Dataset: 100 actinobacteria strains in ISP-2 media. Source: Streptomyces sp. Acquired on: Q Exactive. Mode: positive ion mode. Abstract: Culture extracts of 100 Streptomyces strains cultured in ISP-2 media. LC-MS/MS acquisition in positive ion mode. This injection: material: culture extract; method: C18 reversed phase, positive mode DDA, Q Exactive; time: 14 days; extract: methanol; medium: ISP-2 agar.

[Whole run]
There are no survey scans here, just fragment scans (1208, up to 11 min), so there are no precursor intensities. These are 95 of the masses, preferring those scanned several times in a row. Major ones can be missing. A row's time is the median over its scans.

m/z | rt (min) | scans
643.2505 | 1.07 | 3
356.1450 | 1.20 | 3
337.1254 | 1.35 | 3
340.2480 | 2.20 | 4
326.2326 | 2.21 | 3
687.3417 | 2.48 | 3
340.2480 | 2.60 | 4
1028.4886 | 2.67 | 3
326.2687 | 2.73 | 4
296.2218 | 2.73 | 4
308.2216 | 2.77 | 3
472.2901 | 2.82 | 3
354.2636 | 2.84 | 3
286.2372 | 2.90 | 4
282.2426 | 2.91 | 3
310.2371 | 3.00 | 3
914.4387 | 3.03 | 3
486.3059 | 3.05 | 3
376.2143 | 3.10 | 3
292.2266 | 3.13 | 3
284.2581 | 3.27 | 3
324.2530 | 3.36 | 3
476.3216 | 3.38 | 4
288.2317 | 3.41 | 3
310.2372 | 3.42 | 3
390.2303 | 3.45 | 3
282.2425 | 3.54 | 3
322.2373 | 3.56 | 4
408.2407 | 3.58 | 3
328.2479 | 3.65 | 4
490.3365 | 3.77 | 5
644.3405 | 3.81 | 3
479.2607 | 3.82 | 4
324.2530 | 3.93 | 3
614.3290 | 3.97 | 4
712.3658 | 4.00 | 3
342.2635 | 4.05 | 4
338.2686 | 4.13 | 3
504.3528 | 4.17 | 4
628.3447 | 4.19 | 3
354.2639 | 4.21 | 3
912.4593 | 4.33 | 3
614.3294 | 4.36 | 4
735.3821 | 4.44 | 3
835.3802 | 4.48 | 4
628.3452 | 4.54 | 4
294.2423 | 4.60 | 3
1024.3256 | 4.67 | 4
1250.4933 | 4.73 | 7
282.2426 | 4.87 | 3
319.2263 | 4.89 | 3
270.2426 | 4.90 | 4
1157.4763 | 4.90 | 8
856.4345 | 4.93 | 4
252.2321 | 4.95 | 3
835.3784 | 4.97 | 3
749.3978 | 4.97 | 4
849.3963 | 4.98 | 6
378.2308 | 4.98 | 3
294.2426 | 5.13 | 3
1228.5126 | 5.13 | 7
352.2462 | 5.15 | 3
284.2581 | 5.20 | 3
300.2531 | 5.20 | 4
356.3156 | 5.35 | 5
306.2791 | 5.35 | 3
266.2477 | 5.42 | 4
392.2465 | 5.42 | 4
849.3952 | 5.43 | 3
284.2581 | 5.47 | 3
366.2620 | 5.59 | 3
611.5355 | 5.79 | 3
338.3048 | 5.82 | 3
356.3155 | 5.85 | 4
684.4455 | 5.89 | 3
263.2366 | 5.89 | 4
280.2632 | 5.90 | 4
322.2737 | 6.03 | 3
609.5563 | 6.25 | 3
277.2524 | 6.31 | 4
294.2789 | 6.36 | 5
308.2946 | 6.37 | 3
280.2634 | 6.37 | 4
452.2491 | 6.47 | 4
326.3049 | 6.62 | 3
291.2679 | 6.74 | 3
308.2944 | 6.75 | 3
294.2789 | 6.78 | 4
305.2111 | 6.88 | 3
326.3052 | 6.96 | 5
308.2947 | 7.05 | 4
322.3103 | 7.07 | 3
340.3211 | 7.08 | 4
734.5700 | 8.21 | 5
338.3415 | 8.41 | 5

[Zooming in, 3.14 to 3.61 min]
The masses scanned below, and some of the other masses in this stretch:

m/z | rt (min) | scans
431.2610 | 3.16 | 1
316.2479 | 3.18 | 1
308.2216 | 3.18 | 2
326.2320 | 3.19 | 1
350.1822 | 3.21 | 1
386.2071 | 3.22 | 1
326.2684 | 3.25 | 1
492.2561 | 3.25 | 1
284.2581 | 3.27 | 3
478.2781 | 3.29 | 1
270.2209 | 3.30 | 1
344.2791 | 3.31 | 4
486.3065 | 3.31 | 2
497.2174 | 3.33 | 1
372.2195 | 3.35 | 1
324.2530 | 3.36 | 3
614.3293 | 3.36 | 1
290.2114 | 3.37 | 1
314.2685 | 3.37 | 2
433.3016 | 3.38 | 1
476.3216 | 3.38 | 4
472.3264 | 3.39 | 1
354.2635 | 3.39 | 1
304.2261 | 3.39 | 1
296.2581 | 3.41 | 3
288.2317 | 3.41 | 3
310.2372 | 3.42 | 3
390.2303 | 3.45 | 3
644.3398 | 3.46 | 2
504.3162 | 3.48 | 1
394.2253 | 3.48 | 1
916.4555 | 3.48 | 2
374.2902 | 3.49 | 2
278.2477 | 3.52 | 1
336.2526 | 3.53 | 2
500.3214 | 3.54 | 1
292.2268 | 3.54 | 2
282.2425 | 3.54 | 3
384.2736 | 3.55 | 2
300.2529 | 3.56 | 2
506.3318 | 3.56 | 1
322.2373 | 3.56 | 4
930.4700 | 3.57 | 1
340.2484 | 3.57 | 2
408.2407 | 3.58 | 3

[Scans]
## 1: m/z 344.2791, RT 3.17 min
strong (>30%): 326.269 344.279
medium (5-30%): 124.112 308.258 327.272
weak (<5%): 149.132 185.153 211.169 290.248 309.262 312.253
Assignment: The ion is C19H38NO4+.
Assigned peaks:
344.279 C19H38NO4+ (precursor)
326.269 C19H36NO3+
312.253 C18H34NO3+
308.258 C19H34NO2+
290.248 C19H32NO+
124.112 C8H14N+

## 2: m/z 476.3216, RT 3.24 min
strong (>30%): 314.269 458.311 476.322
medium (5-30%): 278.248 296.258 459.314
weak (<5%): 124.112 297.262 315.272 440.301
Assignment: C24H46NO8+; most likely C24H45NO8 as [M+H]+. No structure assigned.
Assigned peaks:
476.322 C24H46NO8+ (precursor)
458.311 C24H44NO7+
314.269 C18H36NO3+
296.258 C18H34NO2+
278.248 C18H32NO+

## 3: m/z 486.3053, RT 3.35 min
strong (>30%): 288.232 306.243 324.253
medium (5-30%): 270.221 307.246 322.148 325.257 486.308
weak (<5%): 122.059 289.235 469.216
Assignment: C25H44NO8+; most likely C25H43NO8 as [M+H]+. No structure assigned.
Assigned peaks:
486.308 C25H44NO8+ (precursor)
324.253 C19H34NO3+
322.148 C13H24NO8+
306.243 C19H32NO2+
288.232 C19H30NO+

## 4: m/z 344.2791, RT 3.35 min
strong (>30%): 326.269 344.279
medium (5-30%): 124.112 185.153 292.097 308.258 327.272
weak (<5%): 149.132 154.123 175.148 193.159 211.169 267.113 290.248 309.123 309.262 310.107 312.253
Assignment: The ion is C19H38NO4+.
Assigned peaks:
344.279 C19H38NO4+ (precursor)
326.269 C19H36NO3+
312.253 C18H34NO3+
308.258 C19H34NO2+
290.248 C19H32NO+
211.169 C13H23O2+
185.153 C11H21O2+
124.112 C8H14N+

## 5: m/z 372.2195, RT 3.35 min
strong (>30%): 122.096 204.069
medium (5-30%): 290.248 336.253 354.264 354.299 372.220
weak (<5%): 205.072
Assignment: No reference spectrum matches. Ranked ion formulas (unconfirmed): C19H34NO4S+ 0.35. Low-mass fragments fit 122.096 C8H12N+.

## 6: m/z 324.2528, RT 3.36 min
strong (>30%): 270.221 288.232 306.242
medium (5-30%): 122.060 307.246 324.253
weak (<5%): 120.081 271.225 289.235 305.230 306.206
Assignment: The ion is C19H34NO3+.
Assigned peaks:
324.253 C19H34NO3+ (precursor)
306.242 C19H32NO2+
288.232 C19H30NO+
270.221 C19H28N+
122.060 C7H8NO+

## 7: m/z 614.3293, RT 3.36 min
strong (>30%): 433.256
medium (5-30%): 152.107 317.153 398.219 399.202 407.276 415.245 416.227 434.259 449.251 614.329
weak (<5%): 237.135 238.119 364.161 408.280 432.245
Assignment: Best ion formula, uncertain: C30H44N7O7+.
Assigned peaks:
614.329 C30H44N7O7+ (precursor)
449.251 C21H33N6O5+
433.256 C21H33N6O4+
399.202 C21H27N4O4+
317.153 C22H21O2+
238.119 C11H16N3O3+
152.107 C9H14NO+

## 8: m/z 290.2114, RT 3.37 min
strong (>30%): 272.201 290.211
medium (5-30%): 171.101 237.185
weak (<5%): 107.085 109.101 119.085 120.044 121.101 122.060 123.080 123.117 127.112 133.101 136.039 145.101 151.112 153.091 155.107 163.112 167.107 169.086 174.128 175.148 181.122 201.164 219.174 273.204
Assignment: C18H28NO2+; most likely C18H27NO2 as [M+H]+. No structure assigned.
Assigned peaks:
290.211 C18H28NO2+ (precursor)
272.201 C18H26NO+
237.185 C15H25O2+
219.174 C15H23O+
201.164 C15H21+
181.122 C11H17O2+
174.128 C12H16N+
167.107 C10H15O2+
155.107 C9H15O2+
153.091 C9H13O2+
151.112 C10H15O+
145.101 C11H13+
136.039 C7H6NO2+
133.101 C10H13+
127.112 C8H15O+
123.117 C9H15+
122.060 C7H8NO+
121.101 C9H13+
120.044 C7H6NO+
109.101 C8H13+
107.085 C8H11+
Candidates for C18H27NO2 [M+H]+, with the chance of each:
CCCCCCCCC=CCNc1ccc(C(=O)O)cc1 (in silico): 0.06
CC12C=CC(=O)NC1CCC1C2CCC2(C)C(O)CCC12: 0.04
something else: 0.90

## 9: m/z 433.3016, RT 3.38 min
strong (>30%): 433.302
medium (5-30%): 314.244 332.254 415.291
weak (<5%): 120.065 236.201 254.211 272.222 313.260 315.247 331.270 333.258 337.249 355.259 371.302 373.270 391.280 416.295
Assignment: C20H41N4O6+; most likely C20H40N4O6 as [M+H]+. No structure assigned.
Assigned peaks:
433.302 C20H41N4O6+ (precursor)
415.291 C20H39N4O5+
391.280 C19H39N2O6+
373.270 C19H37N2O5+
371.302 C19H39N4O3+
355.259 C19H35N2O4+
332.254 C16H34N3O4+
331.270 C16H35N4O3+
314.244 C16H32N3O3+
313.260 C16H33N4O2+
272.222 C15H30NO3+
254.211 C15H28NO2+
236.201 C15H26NO+
120.065 C4H10NO3+

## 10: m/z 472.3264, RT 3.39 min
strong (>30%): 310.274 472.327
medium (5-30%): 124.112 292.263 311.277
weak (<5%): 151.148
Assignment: Best ion formula, uncertain: C25H46NO7+.
Assigned peaks:
472.327 C25H46NO7+ (precursor)
310.274 C19H36NO2+
292.263 C19H34NO+
124.112 C8H14N+

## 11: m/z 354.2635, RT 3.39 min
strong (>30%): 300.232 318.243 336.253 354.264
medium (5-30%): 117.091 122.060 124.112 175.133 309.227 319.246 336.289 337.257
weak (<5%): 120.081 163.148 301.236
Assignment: C20H36NO4+; most likely C20H35NO4 as [M+H]+. No structure assigned.
Assigned peaks:
354.264 C20H36NO4+ (precursor)
336.253 C20H34NO3+
318.243 C20H32NO2+
300.232 C20H30NO+
175.133 C9H19O3+
124.112 C8H14N+
122.060 C7H8NO+
117.091 C6H13O2+

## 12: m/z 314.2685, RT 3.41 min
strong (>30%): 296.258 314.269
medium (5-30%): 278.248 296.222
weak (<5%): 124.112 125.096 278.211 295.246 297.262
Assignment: The ion is C18H36NO3+.
Assigned peaks:
314.269 C18H36NO3+ (precursor)
296.258 C18H34NO2+
278.248 C18H32NO+
125.096 C8H13O+
124.112 C8H14N+

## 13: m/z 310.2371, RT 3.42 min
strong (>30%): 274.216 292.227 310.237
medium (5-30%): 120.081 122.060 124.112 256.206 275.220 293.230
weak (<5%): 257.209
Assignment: The ion is C18H32NO3+.
Assigned peaks:
310.237 C18H32NO3+ (precursor)
292.227 C18H30NO2+
274.216 C18H28NO+
256.206 C18H26N+
124.112 C8H14N+
122.060 C7H8NO+
120.081 C8H10N+

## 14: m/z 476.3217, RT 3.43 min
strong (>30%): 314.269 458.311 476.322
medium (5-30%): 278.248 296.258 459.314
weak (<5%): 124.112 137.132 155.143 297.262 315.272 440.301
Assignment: C24H46NO8+; most likely C24H45NO8 as [M+H]+. No structure assigned.
Assigned peaks:
476.322 C24H46NO8+ (precursor)
458.311 C24H44NO7+
440.301 C24H42NO6+
314.269 C18H36NO3+
296.258 C18H34NO2+
278.248 C18H32NO+
155.143 C10H19O+
137.132 C10H17+
124.112 C8H14N+

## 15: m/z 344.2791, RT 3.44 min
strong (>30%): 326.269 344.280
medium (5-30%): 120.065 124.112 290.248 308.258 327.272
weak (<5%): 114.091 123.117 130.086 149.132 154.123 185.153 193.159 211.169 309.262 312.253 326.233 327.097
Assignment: The ion is C19H38NO4+.
Assigned peaks:
344.280 C19H38NO4+ (precursor)
326.269 C19H36NO3+
312.253 C18H34NO3+
308.258 C19H34NO2+
290.248 C19H32NO+
211.169 C13H23O2+
185.153 C11H21O2+
154.123 C9H16NO+
124.112 C8H14N+
123.117 C9H15+
120.065 C4H10NO3+

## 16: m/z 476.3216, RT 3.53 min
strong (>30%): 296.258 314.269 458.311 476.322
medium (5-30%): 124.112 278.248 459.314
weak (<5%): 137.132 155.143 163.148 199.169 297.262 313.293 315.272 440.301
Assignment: C24H46NO8+; most likely C24H45NO8 as [M+H]+. No structure assigned.
Assigned peaks:
476.322 C24H46NO8+ (precursor)
458.311 C24H44NO7+
440.301 C24H42NO6+
314.269 C18H36NO3+
296.258 C18H34NO2+
278.248 C18H32NO+
163.148 C12H19+
155.143 C10H19O+
137.132 C10H17+
124.112 C8H14N+

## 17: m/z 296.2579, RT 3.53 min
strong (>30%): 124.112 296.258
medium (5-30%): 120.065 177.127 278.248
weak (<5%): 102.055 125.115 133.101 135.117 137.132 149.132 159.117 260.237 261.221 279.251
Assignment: The ion is C18H34NO2+.
Assigned peaks:
296.258 C18H34NO2+ (precursor)
278.248 C18H32NO+
260.237 C18H30N+
159.117 C12H15+
149.132 C11H17+
137.132 C10H17+
135.117 C10H15+
133.101 C10H13+
124.112 C8H14N+
102.055 C4H8NO2+

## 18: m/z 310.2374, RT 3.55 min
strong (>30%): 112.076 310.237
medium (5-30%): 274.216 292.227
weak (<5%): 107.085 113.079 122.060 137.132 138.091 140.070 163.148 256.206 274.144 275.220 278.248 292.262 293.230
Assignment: The ion is C18H32NO3+.
Assigned peaks:
310.237 C18H32NO3+ (precursor)
292.227 C18H30NO2+
274.216 C18H28NO+
256.206 C18H26N+
163.148 C12H19+
140.070 C7H10NO2+
138.091 C8H12NO+
137.132 C10H17+
122.060 C7H8NO+
112.076 C6H10NO+
107.085 C8H11+

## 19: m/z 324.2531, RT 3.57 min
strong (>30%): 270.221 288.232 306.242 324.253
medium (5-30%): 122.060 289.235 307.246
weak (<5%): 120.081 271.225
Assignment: C19H34NO3+; most likely C19H33NO3 as [M+H]+. No structure assigned.
Assigned peaks:
324.253 C19H34NO3+ (precursor)
306.242 C19H32NO2+
288.232 C19H30NO+
270.221 C19H28N+
122.060 C7H8NO+
120.081 C8H10N+

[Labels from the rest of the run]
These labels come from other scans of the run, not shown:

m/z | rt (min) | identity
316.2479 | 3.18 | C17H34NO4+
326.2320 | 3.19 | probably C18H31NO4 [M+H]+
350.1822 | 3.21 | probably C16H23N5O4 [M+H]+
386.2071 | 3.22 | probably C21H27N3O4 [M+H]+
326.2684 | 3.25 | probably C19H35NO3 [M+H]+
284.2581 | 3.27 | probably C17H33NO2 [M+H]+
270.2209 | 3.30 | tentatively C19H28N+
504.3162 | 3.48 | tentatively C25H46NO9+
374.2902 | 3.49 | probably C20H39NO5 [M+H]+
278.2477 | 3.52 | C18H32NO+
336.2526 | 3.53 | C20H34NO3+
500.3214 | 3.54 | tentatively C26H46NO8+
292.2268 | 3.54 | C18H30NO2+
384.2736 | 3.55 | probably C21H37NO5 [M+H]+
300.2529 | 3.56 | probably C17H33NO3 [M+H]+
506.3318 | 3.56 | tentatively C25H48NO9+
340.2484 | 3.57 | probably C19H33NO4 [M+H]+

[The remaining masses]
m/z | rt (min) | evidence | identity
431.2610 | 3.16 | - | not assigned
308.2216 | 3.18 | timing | probably [M+H-H2O]+ of the molecule that gives 326.2320 (C18H31NO4)
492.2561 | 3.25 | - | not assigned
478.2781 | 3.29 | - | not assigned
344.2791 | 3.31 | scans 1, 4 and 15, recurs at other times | C19H38NO4+ (perhaps background, or a peak's tail)
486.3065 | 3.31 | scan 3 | probably C25H43NO8 [M+H]+
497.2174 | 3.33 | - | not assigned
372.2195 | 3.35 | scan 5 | not assigned
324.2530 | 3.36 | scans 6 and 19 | probably C19H33NO3 [M+H]+
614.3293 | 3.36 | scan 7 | tentatively C30H44N7O7+
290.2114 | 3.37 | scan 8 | probably C18H27NO2 [M+H]+
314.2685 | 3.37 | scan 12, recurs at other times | C18H36NO3+ (perhaps background, or a peak's tail)
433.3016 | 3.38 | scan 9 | probably C20H40N4O6 [M+H]+
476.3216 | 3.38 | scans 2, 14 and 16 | probably C24H45NO8 [M+H]+
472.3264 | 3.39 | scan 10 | tentatively C25H46NO7+
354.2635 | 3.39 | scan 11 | probably C20H35NO4 [M+H]+
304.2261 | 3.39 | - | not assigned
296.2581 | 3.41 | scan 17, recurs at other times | C18H34NO2+ (perhaps background, or a peak's tail)
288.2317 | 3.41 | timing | probably [M+H-2H2O]+ of the molecule that gives 324.2530 (C19H33NO3)
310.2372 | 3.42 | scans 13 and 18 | C18H32NO3+
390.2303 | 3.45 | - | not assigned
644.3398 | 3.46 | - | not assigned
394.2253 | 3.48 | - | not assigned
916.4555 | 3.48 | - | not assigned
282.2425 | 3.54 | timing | probably [M+H-H2O]+ of the molecule that gives 300.2529 (C17H33NO3)
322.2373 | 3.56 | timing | probably [M+H-H2O]+ of the molecule that gives 340.2484 (C19H33NO4)
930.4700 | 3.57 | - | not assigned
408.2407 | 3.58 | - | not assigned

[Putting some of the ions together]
- At 3.19 min, 2 masses probably come from one molecule, C18H31NO4: 326.2320 [M+H]+ and 308.2216 [M+H-H2O]+.
- At 3.36 min, 2 masses probably come from one molecule, C19H33NO3: 324.2530 [M+H]+ and 288.2317 [M+H-2H2O]+.
- At 3.56 min, 2 masses probably come from one molecule, C17H33NO3: 300.2529 [M+H]+ and 282.2425 [M+H-H2O]+.
- At 3.57 min, 2 masses probably come from one molecule, C19H33NO4: 340.2484 [M+H]+ and 322.2373 [M+H-H2O]+.